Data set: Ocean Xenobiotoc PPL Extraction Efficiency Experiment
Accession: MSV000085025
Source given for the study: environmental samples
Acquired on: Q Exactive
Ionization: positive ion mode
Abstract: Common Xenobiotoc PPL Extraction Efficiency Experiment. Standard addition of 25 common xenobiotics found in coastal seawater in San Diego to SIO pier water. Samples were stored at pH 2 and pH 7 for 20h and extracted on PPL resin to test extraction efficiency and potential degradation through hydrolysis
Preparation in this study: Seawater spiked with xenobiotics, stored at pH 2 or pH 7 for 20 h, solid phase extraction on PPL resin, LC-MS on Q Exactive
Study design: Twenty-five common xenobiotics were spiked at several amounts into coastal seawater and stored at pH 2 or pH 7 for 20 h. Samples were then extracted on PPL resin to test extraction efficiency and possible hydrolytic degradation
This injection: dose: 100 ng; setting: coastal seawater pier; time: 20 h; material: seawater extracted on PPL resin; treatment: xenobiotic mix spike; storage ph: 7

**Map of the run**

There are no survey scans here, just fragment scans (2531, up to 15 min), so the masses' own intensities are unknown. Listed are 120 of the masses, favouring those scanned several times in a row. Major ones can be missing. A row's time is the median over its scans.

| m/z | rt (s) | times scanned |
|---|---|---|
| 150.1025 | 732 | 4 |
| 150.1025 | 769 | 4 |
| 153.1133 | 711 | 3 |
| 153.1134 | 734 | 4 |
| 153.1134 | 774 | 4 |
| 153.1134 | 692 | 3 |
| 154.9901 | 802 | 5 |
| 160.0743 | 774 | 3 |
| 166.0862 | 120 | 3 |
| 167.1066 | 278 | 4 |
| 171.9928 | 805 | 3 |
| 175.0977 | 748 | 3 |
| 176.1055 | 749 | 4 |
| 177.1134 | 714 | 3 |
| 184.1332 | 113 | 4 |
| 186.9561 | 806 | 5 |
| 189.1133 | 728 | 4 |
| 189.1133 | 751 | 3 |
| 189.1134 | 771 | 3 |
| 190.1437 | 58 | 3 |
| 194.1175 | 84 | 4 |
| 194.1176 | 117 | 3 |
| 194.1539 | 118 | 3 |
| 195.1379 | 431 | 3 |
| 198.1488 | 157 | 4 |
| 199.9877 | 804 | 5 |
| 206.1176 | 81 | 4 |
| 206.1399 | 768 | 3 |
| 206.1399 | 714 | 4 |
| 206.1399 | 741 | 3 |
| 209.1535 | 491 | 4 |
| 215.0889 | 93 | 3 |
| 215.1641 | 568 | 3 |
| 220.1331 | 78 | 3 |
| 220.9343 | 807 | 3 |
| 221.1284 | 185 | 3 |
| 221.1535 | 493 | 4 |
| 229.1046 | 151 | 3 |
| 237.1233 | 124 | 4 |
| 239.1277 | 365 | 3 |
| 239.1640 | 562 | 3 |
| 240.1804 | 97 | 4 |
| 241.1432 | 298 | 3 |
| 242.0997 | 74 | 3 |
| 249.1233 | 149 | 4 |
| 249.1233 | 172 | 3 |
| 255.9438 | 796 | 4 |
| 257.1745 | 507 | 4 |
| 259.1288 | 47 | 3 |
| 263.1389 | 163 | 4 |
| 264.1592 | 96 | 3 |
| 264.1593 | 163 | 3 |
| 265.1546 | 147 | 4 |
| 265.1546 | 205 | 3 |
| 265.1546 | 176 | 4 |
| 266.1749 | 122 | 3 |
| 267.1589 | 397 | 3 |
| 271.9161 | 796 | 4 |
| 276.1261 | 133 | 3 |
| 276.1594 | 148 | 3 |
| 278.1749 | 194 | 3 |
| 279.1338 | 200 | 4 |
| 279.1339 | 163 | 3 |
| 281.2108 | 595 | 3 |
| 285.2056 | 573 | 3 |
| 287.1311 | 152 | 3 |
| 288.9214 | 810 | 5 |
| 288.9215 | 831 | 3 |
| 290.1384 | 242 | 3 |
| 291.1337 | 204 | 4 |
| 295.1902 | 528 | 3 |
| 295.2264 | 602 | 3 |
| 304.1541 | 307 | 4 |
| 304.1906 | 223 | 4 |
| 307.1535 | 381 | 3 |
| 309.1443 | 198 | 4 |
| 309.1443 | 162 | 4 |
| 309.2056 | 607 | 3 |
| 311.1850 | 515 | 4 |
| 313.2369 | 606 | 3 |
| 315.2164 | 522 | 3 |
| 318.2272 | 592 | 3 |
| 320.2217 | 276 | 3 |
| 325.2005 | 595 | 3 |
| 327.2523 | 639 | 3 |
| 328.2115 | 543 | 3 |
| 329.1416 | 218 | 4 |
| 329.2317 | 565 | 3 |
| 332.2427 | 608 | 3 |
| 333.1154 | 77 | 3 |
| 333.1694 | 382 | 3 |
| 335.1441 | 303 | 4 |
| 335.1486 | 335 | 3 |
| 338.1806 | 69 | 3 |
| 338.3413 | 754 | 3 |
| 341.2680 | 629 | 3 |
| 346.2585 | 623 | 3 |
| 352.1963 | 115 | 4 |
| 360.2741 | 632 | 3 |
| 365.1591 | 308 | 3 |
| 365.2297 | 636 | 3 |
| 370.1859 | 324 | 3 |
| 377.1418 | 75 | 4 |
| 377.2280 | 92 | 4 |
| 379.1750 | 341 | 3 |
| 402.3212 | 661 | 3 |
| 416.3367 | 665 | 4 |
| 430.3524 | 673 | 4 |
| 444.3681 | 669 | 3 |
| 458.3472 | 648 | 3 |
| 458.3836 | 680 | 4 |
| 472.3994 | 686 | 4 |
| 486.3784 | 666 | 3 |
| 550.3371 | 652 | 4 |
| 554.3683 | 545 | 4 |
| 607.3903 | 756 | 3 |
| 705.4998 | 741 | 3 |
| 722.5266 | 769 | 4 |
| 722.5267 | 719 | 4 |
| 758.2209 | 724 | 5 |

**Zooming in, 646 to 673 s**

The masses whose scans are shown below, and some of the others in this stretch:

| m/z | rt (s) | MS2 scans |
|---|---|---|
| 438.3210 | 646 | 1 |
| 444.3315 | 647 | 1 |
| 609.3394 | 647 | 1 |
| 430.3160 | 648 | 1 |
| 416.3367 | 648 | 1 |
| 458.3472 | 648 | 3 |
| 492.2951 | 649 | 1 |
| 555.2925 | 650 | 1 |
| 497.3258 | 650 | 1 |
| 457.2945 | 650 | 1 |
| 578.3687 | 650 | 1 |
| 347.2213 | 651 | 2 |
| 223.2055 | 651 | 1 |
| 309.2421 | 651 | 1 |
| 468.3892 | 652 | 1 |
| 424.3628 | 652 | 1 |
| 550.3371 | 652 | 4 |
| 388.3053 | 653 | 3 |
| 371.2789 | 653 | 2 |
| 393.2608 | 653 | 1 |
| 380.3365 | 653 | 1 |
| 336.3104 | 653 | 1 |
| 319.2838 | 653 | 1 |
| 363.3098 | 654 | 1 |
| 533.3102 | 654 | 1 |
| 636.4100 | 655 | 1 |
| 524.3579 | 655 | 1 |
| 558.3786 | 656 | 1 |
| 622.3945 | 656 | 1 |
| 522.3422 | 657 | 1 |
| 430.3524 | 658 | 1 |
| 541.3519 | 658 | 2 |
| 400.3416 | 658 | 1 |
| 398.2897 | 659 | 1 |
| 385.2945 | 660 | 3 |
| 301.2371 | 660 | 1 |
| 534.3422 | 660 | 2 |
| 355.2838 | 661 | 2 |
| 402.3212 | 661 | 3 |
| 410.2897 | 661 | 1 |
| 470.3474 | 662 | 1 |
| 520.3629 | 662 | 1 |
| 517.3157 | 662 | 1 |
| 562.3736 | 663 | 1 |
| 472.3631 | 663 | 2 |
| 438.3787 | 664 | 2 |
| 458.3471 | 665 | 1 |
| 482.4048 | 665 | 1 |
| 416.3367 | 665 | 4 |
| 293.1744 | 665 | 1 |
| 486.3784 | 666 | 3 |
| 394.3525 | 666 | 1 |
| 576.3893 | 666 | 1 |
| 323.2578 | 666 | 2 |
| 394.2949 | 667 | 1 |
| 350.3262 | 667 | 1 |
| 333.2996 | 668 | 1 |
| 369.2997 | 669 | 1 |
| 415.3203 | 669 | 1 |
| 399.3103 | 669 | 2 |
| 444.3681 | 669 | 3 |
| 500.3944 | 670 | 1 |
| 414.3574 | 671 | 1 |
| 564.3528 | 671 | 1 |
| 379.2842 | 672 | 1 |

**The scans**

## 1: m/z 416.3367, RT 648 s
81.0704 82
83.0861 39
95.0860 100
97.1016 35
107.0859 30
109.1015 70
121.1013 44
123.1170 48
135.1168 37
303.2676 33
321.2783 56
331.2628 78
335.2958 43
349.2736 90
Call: Ion C23H46NO5+, likely [M+NH4]+ of C23H42O5; structure open. Estimated probability 0.98.
Peak formulas, by exact mass:
- m/z 81.0704 C6H9+
- m/z 83.0861 C6H11+
- m/z 95.0860 C7H11+
- m/z 97.1016 C7H13+
- m/z 107.0859 C8H11+
- m/z 109.1015 C8H13+
- m/z 123.1170 C9H15+
- m/z 135.1168 C10H15+
- m/z 335.2958 C22H39O2+
- m/z 349.2736 C22H37O3+

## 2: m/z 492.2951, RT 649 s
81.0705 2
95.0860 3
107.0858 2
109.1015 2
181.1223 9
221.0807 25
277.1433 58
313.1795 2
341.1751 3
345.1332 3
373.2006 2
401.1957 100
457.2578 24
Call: Ion C27H42NO7+, likely [M+NH4]+ of C27H38O7; structure open.

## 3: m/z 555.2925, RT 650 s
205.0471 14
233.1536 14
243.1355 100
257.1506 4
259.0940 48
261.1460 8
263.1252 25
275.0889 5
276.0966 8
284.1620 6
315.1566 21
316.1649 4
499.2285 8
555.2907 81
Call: No annotation.

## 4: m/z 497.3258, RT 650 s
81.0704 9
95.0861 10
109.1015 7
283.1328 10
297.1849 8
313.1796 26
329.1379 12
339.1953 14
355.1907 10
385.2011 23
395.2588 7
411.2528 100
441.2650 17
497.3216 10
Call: Composition C31H45O5+; not identified further. Estimated probability 0.94.
Peak formulas, by exact mass:
- m/z 81.0704 C6H9+
- m/z 95.0861 C7H11+
- m/z 109.1015 C8H13+
- m/z 283.1328 C18H19O3+
- m/z 297.1849 C20H25O2+
- m/z 355.1907 C22H27O4+
- m/z 385.2011 C23H29O5+
- m/z 395.2588 C26H35O3+
- m/z 411.2528 C26H35O4+ loss of C5H10O
- m/z 441.2650 C27H37O5+ loss of C4H8
- m/z 497.3216 precursor

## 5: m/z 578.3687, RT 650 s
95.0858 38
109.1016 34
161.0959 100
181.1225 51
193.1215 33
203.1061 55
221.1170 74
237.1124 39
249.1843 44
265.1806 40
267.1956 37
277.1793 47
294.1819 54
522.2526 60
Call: Fragments with one fitting formula: 109.1016 C8H13+, 95.0858 C7H11+.

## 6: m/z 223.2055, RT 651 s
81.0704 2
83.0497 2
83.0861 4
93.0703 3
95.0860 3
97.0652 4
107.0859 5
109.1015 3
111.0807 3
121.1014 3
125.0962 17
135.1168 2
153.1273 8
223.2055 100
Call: Ion C15H27O+, likely [M+H]+ of C15H26O; structure open. Estimated probability 0.99.
Candidates for C15H26O [M+H]+, with the chance of each:
- 3-heptyl-5,5-dimethylcyclohex-2-en-1-one, CCCCCCCC1=CC(=O)CC(C)(C)C1, p=0.43
- other, p=0.57
Peak formulas, by exact mass:
- m/z 81.0704 C6H9+
- m/z 83.0497 C5H7O+
- m/z 83.0861 C6H11+
- m/z 93.0703 C7H9+
- m/z 95.0860 C7H11+
- m/z 97.0652 C6H9O+
- m/z 107.0859 C8H11+
- m/z 109.1015 C8H13+
- m/z 111.0807 C7H11O+
- m/z 125.0962 C8H13O+ loss of C7H14
- m/z 135.1168 C10H15+ loss of C5H12O
- m/z 153.1273 C10H17O+ loss of C5H10
- m/z 223.2055 precursor

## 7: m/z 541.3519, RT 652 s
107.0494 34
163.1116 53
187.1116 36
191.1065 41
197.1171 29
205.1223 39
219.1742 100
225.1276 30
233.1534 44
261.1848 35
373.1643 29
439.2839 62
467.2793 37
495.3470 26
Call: Ion C33H49O6+, likely [M+H]+ of C33H48O6; structure open. Estimated probability 0.93.
Peak formulas, by exact mass:
- m/z 107.0494 C7H7O+
- m/z 163.1116 C11H15O+
- m/z 187.1116 C13H15O+
- m/z 191.1065 C12H15O2+
- m/z 197.1171 C11H17O3+
- m/z 205.1223 C13H17O2+
- m/z 219.1742 C15H23O+
- m/z 225.1276 C16H17O+
- m/z 233.1534 C15H21O2+
- m/z 261.1848 C17H25O2+
- m/z 467.2793 C29H39O5+ loss of C4H10O
- m/z 495.3470 C32H47O4+ loss of CH2O2

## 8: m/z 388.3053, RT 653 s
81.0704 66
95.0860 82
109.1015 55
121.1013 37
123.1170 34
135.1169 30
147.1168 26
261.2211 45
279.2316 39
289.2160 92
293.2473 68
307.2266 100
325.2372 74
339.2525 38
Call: Ion C21H42NO5+, likely [M+NH4]+ of C21H38O5; structure open. Estimated probability 0.98.
Peak formulas, by exact mass:
- m/z 81.0704 C6H9+
- m/z 95.0860 C7H11+
- m/z 109.1015 C8H13+
- m/z 123.1170 C9H15+
- m/z 135.1169 C10H15+
- m/z 147.1168 C11H15+
- m/z 261.2211 C18H29O+
- m/z 279.2316 C18H31O2+
- m/z 289.2160 C19H29O2+
- m/z 293.2473 C19H33O2+
- m/z 307.2266 C19H31O3+

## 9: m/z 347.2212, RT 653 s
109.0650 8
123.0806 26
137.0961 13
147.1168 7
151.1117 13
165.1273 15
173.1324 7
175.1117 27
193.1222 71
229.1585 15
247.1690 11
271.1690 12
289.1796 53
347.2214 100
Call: Composition C21H31O4+; not identified further. Estimated probability 1.00.
Peak formulas, by exact mass:
- m/z 109.0650 C7H9O+
- m/z 123.0806 C8H11O+
- m/z 137.0961 C9H13O+
- m/z 147.1168 C11H15+
- m/z 151.1117 C10H15O+
- m/z 165.1273 C11H17O+
- m/z 173.1324 C13H17+
- m/z 175.1117 C12H15O+
- m/z 193.1222 C12H17O2+
- m/z 229.1585 C16H21O+
- m/z 247.1690 C16H23O2+
- m/z 271.1690 C18H23O2+ loss of C3H8O2
- m/z 347.2214 precursor

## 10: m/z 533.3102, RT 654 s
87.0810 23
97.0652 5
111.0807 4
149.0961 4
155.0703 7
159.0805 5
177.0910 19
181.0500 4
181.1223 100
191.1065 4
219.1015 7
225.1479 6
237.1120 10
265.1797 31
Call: Composition C30H45O8+; not identified further. Estimated probability 0.99.
Peak formulas, by exact mass:
- m/z 87.0810 C5H11O+
- m/z 97.0652 C6H9O+
- m/z 111.0807 C7H11O+
- m/z 155.0703 C8H11O3+
- m/z 159.0805 C11H11O+
- m/z 177.0910 C11H13O2+
- m/z 181.0500 C9H9O4+
- m/z 181.1223 C11H17O2+
- m/z 191.1065 C12H15O2+
- m/z 219.1015 C13H15O3+
- m/z 237.1120 C13H17O4+
- m/z 265.1797 C16H25O3+

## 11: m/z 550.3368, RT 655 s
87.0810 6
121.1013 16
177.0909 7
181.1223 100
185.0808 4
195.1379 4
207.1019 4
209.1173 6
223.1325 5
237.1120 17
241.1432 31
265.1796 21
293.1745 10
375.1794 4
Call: Ion C30H48NO8+, likely [M+NH4]+ of C30H44O8; structure open. Estimated probability 0.84.
Peak formulas, by exact mass:
- m/z 87.0810 C5H11O+
- m/z 177.0909 C11H13O2+
- m/z 181.1223 C11H17O2+
- m/z 185.0808 C9H13O4+
- m/z 195.1379 C12H19O2+
- m/z 209.1173 C12H17O3+
- m/z 223.1325 C13H19O3+
- m/z 237.1120 C13H17O4+
- m/z 241.1432 C13H21O4+
- m/z 265.1796 C16H25O3+
- m/z 293.1745 C17H25O4+

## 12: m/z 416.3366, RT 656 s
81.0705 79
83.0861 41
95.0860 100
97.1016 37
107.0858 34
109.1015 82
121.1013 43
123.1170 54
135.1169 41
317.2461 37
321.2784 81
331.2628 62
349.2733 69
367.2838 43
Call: Ion C23H46NO5+, likely [M+NH4]+ of C23H42O5; structure open. Estimated probability 0.97.
Peak formulas, by exact mass:
- m/z 81.0705 C6H9+
- m/z 83.0861 C6H11+
- m/z 95.0860 C7H11+
- m/z 97.1016 C7H13+
- m/z 107.0858 C8H11+
- m/z 109.1015 C8H13+
- m/z 123.1170 C9H15+
- m/z 135.1169 C10H15+

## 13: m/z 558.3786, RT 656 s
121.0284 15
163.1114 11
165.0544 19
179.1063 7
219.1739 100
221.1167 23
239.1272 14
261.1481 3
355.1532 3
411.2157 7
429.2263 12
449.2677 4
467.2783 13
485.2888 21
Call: Elutes with scan 7, and the two masses fit one molecule, C33H48O6, as [M+H]+ there and [M+NH4]+ here. That would make the ion C33H52NO6+.
Peak formulas, by exact mass:
- m/z 121.0284 C7H5O2+
- m/z 163.1114 C11H15O+
- m/z 165.0544 C9H9O3+
- m/z 179.1063 C11H15O2+
- m/z 219.1739 C15H23O+

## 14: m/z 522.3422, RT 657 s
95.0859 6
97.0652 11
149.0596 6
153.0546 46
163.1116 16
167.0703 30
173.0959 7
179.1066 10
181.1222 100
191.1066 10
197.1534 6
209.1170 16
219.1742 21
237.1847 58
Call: Ion C29H48NO7+, likely [M+NH4]+ of C29H44O7; structure open. Estimated probability 0.93.
Peak formulas, by exact mass:
- m/z 95.0859 C7H11+
- m/z 97.0652 C6H9O+
- m/z 149.0596 C9H9O2+
- m/z 153.0546 C8H9O3+
- m/z 163.1116 C11H15O+
- m/z 167.0703 C9H11O3+
- m/z 173.0959 C12H13O+
- m/z 179.1066 C11H15O2+
- m/z 181.1222 C11H17O2+
- m/z 191.1066 C12H15O2+
- m/z 197.1534 C12H21O2+
- m/z 209.1170 C12H17O3+
- m/z 219.1742 C15H23O+
- m/z 237.1847 C15H25O2+

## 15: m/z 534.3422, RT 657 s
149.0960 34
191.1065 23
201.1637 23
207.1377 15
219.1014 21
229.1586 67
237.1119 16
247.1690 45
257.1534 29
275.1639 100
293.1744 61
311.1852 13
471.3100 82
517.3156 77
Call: Ion C30H48NO7+, likely [M+NH4]+ of C30H44O7; structure open. Estimated probability 0.99.
Peak formulas, by exact mass:
- m/z 149.0960 C10H13O+
- m/z 191.1065 C12H15O2+
- m/z 201.1637 C15H21+
- m/z 207.1377 C13H19O2+
- m/z 219.1014 C13H15O3+
- m/z 229.1586 C16H21O+
- m/z 237.1119 C13H17O4+
- m/z 247.1690 C16H23O2+
- m/z 257.1534 C17H21O2+
- m/z 275.1639 C17H23O3+
- m/z 311.1852 C17H27O5+

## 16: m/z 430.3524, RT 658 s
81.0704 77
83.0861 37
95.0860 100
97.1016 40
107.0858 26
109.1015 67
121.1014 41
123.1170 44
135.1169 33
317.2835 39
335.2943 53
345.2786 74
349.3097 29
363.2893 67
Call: Ion C24H48NO5+, likely [M+NH4]+ of C24H44O5; structure open. Estimated probability 0.98.
Peak formulas, by exact mass:
- m/z 81.0704 C6H9+
- m/z 83.0861 C6H11+
- m/z 95.0860 C7H11+
- m/z 97.1016 C7H13+
- m/z 107.0858 C8H11+
- m/z 109.1015 C8H13+
- m/z 123.1170 C9H15+
- m/z 135.1169 C10H15+
- m/z 363.2893 C23H39O3+

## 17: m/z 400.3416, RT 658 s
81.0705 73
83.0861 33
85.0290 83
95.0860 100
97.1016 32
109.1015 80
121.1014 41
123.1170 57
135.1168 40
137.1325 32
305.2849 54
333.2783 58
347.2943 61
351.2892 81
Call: Ion C23H46NO4+, likely [M+NH4]+ of C23H42O4; structure open. Estimated probability 0.98.
Peak formulas, by exact mass:
- m/z 81.0705 C6H9+
- m/z 83.0861 C6H11+
- m/z 85.0290 C4H5O2+
- m/z 95.0860 C7H11+
- m/z 97.1016 C7H13+
- m/z 109.1015 C8H13+
- m/z 123.1170 C9H15+
- m/z 135.1168 C10H15+
- m/z 137.1325 C10H17+
- m/z 305.2849 C21H37O+
- m/z 351.2892 C22H39O3+

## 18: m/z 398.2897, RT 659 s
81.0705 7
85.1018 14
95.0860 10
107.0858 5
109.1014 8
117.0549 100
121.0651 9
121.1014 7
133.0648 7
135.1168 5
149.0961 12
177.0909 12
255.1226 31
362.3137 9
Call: Ion C22H40NO5+, likely [M+NH4]+ of C22H36O5; structure open. Estimated probability 0.94.
Peak formulas, by exact mass:
- m/z 81.0705 C6H9+
- m/z 85.1018 C6H13+
- m/z 95.0860 C7H11+
- m/z 107.0858 C8H11+
- m/z 109.1014 C8H13+
- m/z 117.0549 C5H9O3+
- m/z 121.0651 C8H9O+
- m/z 133.0648 C9H9O+
- m/z 135.1168 C10H15+
- m/z 149.0961 C10H13O+
- m/z 177.0909 C11H13O2+
- m/z 255.1226 C13H19O5+

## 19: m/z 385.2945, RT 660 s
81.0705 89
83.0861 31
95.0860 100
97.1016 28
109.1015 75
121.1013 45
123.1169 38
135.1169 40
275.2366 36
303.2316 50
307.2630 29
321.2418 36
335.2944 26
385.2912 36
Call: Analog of MG 18:2; mass difference +30.0106, +CH2O. Likely C22H40O5, observed as [M+H]+. The formula is firmer than the structure.
Peak formulas, by exact mass:
- m/z 81.0705 C6H9+
- m/z 83.0861 C6H11+
- m/z 95.0860 C7H11+
- m/z 97.1016 C7H13+
- m/z 109.1015 C8H13+
- m/z 123.1169 C9H15+
- m/z 135.1169 C10H15+

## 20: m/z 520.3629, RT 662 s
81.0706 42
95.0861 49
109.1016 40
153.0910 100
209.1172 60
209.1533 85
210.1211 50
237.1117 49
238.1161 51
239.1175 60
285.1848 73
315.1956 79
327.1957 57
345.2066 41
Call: Ion C30H50NO6+, likely [M+NH4]+ of C30H46O6; structure open. Estimated probability 0.93.
Peak formulas, by exact mass:
- m/z 81.0706 C6H9+
- m/z 95.0861 C7H11+
- m/z 109.1016 C8H13+
- m/z 153.0910 C9H13O2+
- m/z 209.1172 C12H17O3+
- m/z 209.1533 C13H21O2+
- m/z 285.1848 C19H25O2+
- m/z 315.1956 C20H27O3+
- m/z 345.2066 C21H29O4+

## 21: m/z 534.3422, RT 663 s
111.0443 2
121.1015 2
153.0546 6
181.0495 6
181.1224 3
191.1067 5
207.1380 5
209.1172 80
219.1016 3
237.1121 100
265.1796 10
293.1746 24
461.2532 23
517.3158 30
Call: Ion C30H48NO7+, likely [M+NH4]+ of C30H44O7; structure open. Estimated probability 0.93.
Peak formulas, by exact mass:
- m/z 153.0546 C8H9O3+
- m/z 181.0495 C9H9O4+
- m/z 191.1067 C12H15O2+
- m/z 207.1380 C13H19O2+
- m/z 209.1172 C12H17O3+
- m/z 237.1121 C13H17O4+
- m/z 265.1796 C16H25O3+
- m/z 293.1746 C17H25O4+
- m/z 461.2532 C26H37O7+ loss of C4H11N
- m/z 517.3158 C30H45O7+ loss of NH3

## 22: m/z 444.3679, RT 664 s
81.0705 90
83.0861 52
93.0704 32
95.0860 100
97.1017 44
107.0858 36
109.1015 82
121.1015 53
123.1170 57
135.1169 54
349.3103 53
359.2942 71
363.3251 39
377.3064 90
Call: Ion C25H50NO5+, likely [M+NH4]+ of C25H46O5; structure open. Estimated probability 0.98.
Peak formulas, by exact mass:
- m/z 81.0705 C6H9+
- m/z 83.0861 C6H11+
- m/z 93.0704 C7H9+
- m/z 95.0860 C7H11+
- m/z 97.1017 C7H13+
- m/z 107.0858 C8H11+
- m/z 109.1015 C8H13+
- m/z 123.1170 C9H15+
- m/z 135.1169 C10H15+
- m/z 349.3103 C23H41O2+
- m/z 377.3064 C24H41O3+

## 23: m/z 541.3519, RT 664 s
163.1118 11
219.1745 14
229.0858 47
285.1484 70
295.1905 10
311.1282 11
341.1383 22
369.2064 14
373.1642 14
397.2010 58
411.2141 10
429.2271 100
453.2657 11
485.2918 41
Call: Ion C33H49O6+, likely [M+H]+ of C33H48O6; structure open. Estimated probability 0.71.
Peak formulas, by exact mass:
- m/z 163.1118 C11H15O+
- m/z 219.1745 C15H23O+
- m/z 229.0858 C14H13O3+
- m/z 285.1484 C18H21O3+
- m/z 295.1905 C17H27O4+
- m/z 311.1282 C19H19O4+
- m/z 341.1383 C20H21O5+
- m/z 369.2064 C23H29O4+
- m/z 397.2010 C24H29O5+
- m/z 429.2271 C25H33O6+
- m/z 453.2657 C28H37O5+ loss of C5H12O
- m/z 485.2918 C29H41O6+ loss of C4H8

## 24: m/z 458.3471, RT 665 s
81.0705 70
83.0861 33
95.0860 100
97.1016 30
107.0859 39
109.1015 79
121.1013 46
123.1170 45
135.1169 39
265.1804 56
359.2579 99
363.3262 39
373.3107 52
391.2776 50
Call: Ion C25H48NO6+, likely [M+NH4]+ of C25H44O6; structure open. Estimated probability 0.94.
Peak formulas, by exact mass:
- m/z 81.0705 C6H9+
- m/z 83.0861 C6H11+
- m/z 95.0860 C7H11+
- m/z 97.1016 C7H13+
- m/z 107.0859 C8H11+
- m/z 109.1015 C8H13+
- m/z 123.1170 C9H15+
- m/z 135.1169 C10H15+
- m/z 363.3262 C24H43O2+ loss of CH5NO4

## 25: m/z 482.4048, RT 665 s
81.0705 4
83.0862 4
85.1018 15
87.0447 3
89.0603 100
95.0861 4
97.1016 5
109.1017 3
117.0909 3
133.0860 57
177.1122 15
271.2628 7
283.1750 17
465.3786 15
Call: Ion C25H56NO7+, likely [M+NH4]+ of C25H52O7; structure open. Estimated probability 0.97. Class: Organooxygen compounds.
Peak formulas, by exact mass:
- m/z 83.0862 C6H11+
- m/z 85.1018 C6H13+
- m/z 95.0861 C7H11+
- m/z 97.1016 C7H13+
- m/z 283.1750 C12H27O7+
- m/z 465.3786 C25H53O7+ loss of NH3

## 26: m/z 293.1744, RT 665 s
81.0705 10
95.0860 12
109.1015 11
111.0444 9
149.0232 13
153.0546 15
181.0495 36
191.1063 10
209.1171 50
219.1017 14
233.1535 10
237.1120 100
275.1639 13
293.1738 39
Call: Ion C17H25O4+, likely [M+H]+ of C17H24O4; structure open. Estimated probability 0.80.
Peak formulas, by exact mass:
- m/z 81.0705 C6H9+
- m/z 95.0860 C7H11+
- m/z 109.1015 C8H13+
- m/z 111.0444 C6H7O2+
- m/z 149.0232 C8H5O3+
- m/z 153.0546 C8H9O3+
- m/z 181.0495 C9H9O4+
- m/z 191.1063 C12H15O2+
- m/z 209.1171 C12H17O3+ loss of C5H8O
- m/z 219.1017 C13H15O3+ loss of C4H10O
- m/z 233.1535 C15H21O2+ loss of C2H4O2
- m/z 237.1120 C13H17O4+ loss of C4H8
- m/z 275.1639 C17H23O3+ loss of H2O
- m/z 293.1738 precursor

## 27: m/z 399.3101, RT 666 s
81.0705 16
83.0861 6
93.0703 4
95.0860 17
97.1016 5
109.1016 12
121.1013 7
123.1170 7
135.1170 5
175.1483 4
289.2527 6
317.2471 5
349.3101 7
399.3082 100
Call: Comes out with scan 12, and together they fit one molecule, C23H42O5, as [M+NH4]+ there and [M+H]+ here. That would make the ion C23H43O5+.
Peak formulas, by exact mass:
- m/z 81.0705 C6H9+
- m/z 83.0861 C6H11+
- m/z 93.0703 C7H9+
- m/z 95.0860 C7H11+
- m/z 97.1016 C7H13+
- m/z 109.1016 C8H13+
- m/z 123.1170 C9H15+
- m/z 135.1170 C10H15+
- m/z 175.1483 C13H19+
- m/z 289.2527 C20H33O+
- m/z 399.3082 precursor

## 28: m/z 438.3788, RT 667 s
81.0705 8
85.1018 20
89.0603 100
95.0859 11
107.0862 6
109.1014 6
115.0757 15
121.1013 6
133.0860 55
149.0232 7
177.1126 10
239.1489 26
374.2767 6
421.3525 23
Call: Ion C23H52NO6+, likely [M+NH4]+ of C23H48O6; structure open. Estimated probability 0.93. Class: Organooxygen compounds.
Peak formulas, by exact mass:
- m/z 81.0705 C6H9+
- m/z 85.1018 C6H13+
- m/z 95.0859 C7H11+
- m/z 107.0862 C8H11+
- m/z 109.1014 C8H13+
- m/z 115.0757 C6H11O2+
- m/z 239.1489 C10H23O6+
- m/z 421.3525 C23H49O6+ loss of NH3

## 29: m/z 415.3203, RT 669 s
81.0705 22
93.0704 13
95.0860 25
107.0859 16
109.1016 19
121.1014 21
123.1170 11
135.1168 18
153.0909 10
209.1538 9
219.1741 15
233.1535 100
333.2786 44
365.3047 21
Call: Composition C27H43O3+; not identified further. Estimated probability 0.97.
Peak formulas, by exact mass:
- m/z 81.0705 C6H9+
- m/z 93.0704 C7H9+
- m/z 95.0860 C7H11+
- m/z 107.0859 C8H11+
- m/z 109.1016 C8H13+
- m/z 123.1170 C9H15+
- m/z 135.1168 C10H15+
- m/z 153.0909 C9H13O2+
- m/z 209.1538 C13H21O2+
- m/z 219.1741 C15H23O+
- m/z 233.1535 C15H21O2+

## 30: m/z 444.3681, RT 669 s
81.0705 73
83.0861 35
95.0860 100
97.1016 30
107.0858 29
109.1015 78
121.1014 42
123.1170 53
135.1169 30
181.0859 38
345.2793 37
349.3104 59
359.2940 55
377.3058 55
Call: Composition C25H50NO5+; not identified further. Estimated probability 1.00.
Peak formulas, by exact mass:
- m/z 81.0705 C6H9+
- m/z 83.0861 C6H11+
- m/z 95.0860 C7H11+
- m/z 97.1016 C7H13+
- m/z 107.0858 C8H11+
- m/z 109.1015 C8H13+
- m/z 123.1170 C9H15+
- m/z 135.1169 C10H15+
- m/z 181.0859 C10H13O3+
- m/z 345.2793 C23H37O2+
- m/z 349.3104 C23H41O2+
- m/z 377.3058 C24H41O3+

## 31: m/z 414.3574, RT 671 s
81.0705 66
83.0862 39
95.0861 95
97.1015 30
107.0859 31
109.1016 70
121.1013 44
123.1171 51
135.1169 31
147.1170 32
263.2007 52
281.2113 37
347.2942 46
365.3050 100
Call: Ion C24H48NO4+, likely [M+NH4]+ of C24H44O4; structure open. Estimated probability 0.95.
Peak formulas, by exact mass:
- m/z 81.0705 C6H9+
- m/z 83.0862 C6H11+
- m/z 95.0861 C7H11+
- m/z 97.1015 C7H13+
- m/z 107.0859 C8H11+
- m/z 109.1016 C8H13+
- m/z 123.1171 C9H15+
- m/z 135.1169 C10H15+
- m/z 147.1170 C11H15+
- m/z 365.3050 C23H41O3+

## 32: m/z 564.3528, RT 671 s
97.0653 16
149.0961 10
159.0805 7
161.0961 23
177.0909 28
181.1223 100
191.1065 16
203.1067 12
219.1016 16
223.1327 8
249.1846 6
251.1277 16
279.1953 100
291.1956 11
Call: Ion C31H50NO8+, likely [M+NH4]+ of C31H46O8; structure open. Estimated probability 0.70.
Peak formulas, by exact mass:
- m/z 97.0653 C6H9O+
- m/z 149.0961 C10H13O+
- m/z 159.0805 C11H11O+
- m/z 161.0961 C11H13O+
- m/z 177.0909 C11H13O2+
- m/z 181.1223 C11H17O2+
- m/z 191.1065 C12H15O2+
- m/z 203.1067 C13H15O2+
- m/z 219.1016 C13H15O3+
- m/z 223.1327 C13H19O3+
- m/z 249.1846 C16H25O2+
- m/z 251.1277 C14H19O4+
- m/z 279.1953 C17H27O3+
- m/z 291.1956 C18H27O3+

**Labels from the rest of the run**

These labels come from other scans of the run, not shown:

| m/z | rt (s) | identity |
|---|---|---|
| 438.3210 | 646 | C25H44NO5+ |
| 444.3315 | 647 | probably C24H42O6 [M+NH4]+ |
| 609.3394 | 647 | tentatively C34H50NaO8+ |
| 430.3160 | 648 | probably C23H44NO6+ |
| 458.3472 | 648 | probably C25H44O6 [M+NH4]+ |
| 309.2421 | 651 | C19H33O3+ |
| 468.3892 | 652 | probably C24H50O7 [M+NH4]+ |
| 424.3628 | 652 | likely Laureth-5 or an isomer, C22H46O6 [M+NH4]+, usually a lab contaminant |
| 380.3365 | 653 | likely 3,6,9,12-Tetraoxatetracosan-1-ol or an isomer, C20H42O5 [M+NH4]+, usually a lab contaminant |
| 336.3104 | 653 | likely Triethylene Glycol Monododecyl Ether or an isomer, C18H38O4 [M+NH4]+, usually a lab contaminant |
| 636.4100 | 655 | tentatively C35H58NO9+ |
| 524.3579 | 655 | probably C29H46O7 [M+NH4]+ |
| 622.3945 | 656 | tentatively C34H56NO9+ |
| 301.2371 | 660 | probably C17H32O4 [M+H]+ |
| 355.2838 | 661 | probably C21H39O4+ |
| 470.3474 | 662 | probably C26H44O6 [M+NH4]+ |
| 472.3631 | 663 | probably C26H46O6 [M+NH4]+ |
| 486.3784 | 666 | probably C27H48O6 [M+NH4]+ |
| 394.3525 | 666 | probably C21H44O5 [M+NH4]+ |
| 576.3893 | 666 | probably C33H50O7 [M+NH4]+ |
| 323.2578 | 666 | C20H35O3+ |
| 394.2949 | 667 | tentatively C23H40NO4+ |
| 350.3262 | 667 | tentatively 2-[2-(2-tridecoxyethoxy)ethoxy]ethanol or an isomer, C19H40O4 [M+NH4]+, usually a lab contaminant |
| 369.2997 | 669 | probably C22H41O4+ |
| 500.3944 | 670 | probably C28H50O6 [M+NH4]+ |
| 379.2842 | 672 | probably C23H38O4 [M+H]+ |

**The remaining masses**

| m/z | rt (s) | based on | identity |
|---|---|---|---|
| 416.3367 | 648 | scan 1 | probably C23H42O5 [M+NH4]+ |
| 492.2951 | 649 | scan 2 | probably C27H38O7 [M+NH4]+ |
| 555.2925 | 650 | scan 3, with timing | probably [M+Na]+ of the molecule that gives 550.3371 (C30H44O8) |
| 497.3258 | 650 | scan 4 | C31H45O5+ |
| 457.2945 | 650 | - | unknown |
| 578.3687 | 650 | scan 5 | unknown |
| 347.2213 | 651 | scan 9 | C21H31O4+ |
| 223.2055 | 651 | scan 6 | probably C15H26O [M+H]+ |
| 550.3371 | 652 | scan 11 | probably C30H44O8 [M+NH4]+ |
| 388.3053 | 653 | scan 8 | probably C21H38O5 [M+NH4]+ |
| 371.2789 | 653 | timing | probably [M+H]+ of the molecule that gives 388.3053 (C21H38O5) |
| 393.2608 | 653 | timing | probably [M+Na]+ of the molecule that gives 388.3053 (C21H38O5) |
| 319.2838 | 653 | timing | probably [M+H]+ of the molecule that gives 336.3104 (likely Triethylene Glycol Monododecyl Ether or an isomer), usually a lab contaminant |
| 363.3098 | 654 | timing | probably [M+H]+ of the molecule that gives 380.3365 (likely 3,6,9,12-Tetraoxatetracosan-1-ol or an isomer), usually a lab contaminant |
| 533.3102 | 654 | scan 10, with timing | probably [M+H]+ of the molecule that gives 550.3371 (C30H44O8) |
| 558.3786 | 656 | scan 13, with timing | probably [M+NH4]+ of the molecule that gives 541.3519 (C33H48O6) |
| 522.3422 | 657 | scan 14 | probably C29H44O7 [M+NH4]+ |
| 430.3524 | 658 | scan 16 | probably C24H44O5 [M+NH4]+ |
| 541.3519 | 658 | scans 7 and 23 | probably C33H48O6 [M+H]+ |
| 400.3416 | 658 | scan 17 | probably C23H42O4 [M+NH4]+ |
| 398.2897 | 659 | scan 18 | probably C22H36O5 [M+NH4]+ |
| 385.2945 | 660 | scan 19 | probably C22H40O5 [M+H]+ |
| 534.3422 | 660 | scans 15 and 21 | probably C30H44O7 [M+NH4]+ |
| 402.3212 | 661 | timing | probably [M+NH4]+ of the molecule that gives 385.2945 (C22H40O5) |
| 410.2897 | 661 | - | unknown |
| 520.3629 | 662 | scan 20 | probably C30H46O6 [M+NH4]+ |
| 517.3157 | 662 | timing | probably [M+H]+ of the molecule that gives 534.3422 (C30H44O7) |
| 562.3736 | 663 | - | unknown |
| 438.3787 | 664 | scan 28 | probably C23H48O6 [M+NH4]+ |
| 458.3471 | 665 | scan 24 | probably C25H44O6 [M+NH4]+ |
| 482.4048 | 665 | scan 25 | probably C25H52O7 [M+NH4]+ |
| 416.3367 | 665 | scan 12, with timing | probably [M+NH4]+ of the molecule that gives 399.3103 (C23H42O5) |
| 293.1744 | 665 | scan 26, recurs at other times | probably C17H24O4 [M+H]+ (perhaps background, or a peak's tail) |
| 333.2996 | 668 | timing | probably [M+H]+ of the molecule that gives 350.3262 (tentatively 2-[2-(2-tridecoxyethoxy)ethoxy]ethanol or an isomer), usually a lab contaminant |
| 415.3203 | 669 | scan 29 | C27H43O3+ |
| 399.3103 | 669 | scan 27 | probably C23H42O5 [M+H]+ |
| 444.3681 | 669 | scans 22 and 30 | probably C25H46O5 [M+NH4]+ |
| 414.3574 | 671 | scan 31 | probably C24H44O4 [M+NH4]+ |
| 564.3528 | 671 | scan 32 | probably C31H46O8 [M+NH4]+ |

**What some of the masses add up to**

- At 652 s, 3 masses probably come from one molecule, C30H44O8: 550.3371 [M+NH4]+, 533.3102 [M+H]+ and 555.2925 [M+Na]+.
- At 653 s, 3 masses probably come from one molecule, C21H38O5: 388.3053 [M+NH4]+, 371.2789 [M+H]+ and 393.2608 [M+Na]+.
- At 653 s, 2 masses probably come from one molecule, likely 3,6,9,12-Tetraoxatetracosan-1-ol or an isomer (C20H42O5), usually a lab contaminant: 380.3365 [M+NH4]+ and 363.3098 [M+H]+.
- At 653 s, 2 masses probably come from one molecule, likely Triethylene Glycol Monododecyl Ether or an isomer (C18H38O4), usually a lab contaminant: 336.3104 [M+NH4]+ and 319.2838 [M+H]+.
- At 658 s, 2 masses probably come from one molecule, C33H48O6: 541.3519 [M+H]+ and 558.3786 [M+NH4]+.
- At 660 s, 2 masses probably come from one molecule, C22H40O5: 385.2945 [M+H]+ and 402.3212 [M+NH4]+.
- At 660 s, 2 masses probably come from one molecule, C30H44O7: 534.3422 [M+NH4]+ and 517.3157 [M+H]+.
- At 667 s, 2 masses probably come from one molecule, tentatively 2-[2-(2-tridecoxyethoxy)ethoxy]ethanol or an isomer (C19H40O4), usually a lab contaminant: 350.3262 [M+NH4]+ and 333.2996 [M+H]+.
- At 669 s, 2 masses probably come from one molecule, C23H42O5: 399.3103 [M+H]+ and 416.3367 [M+NH4]+.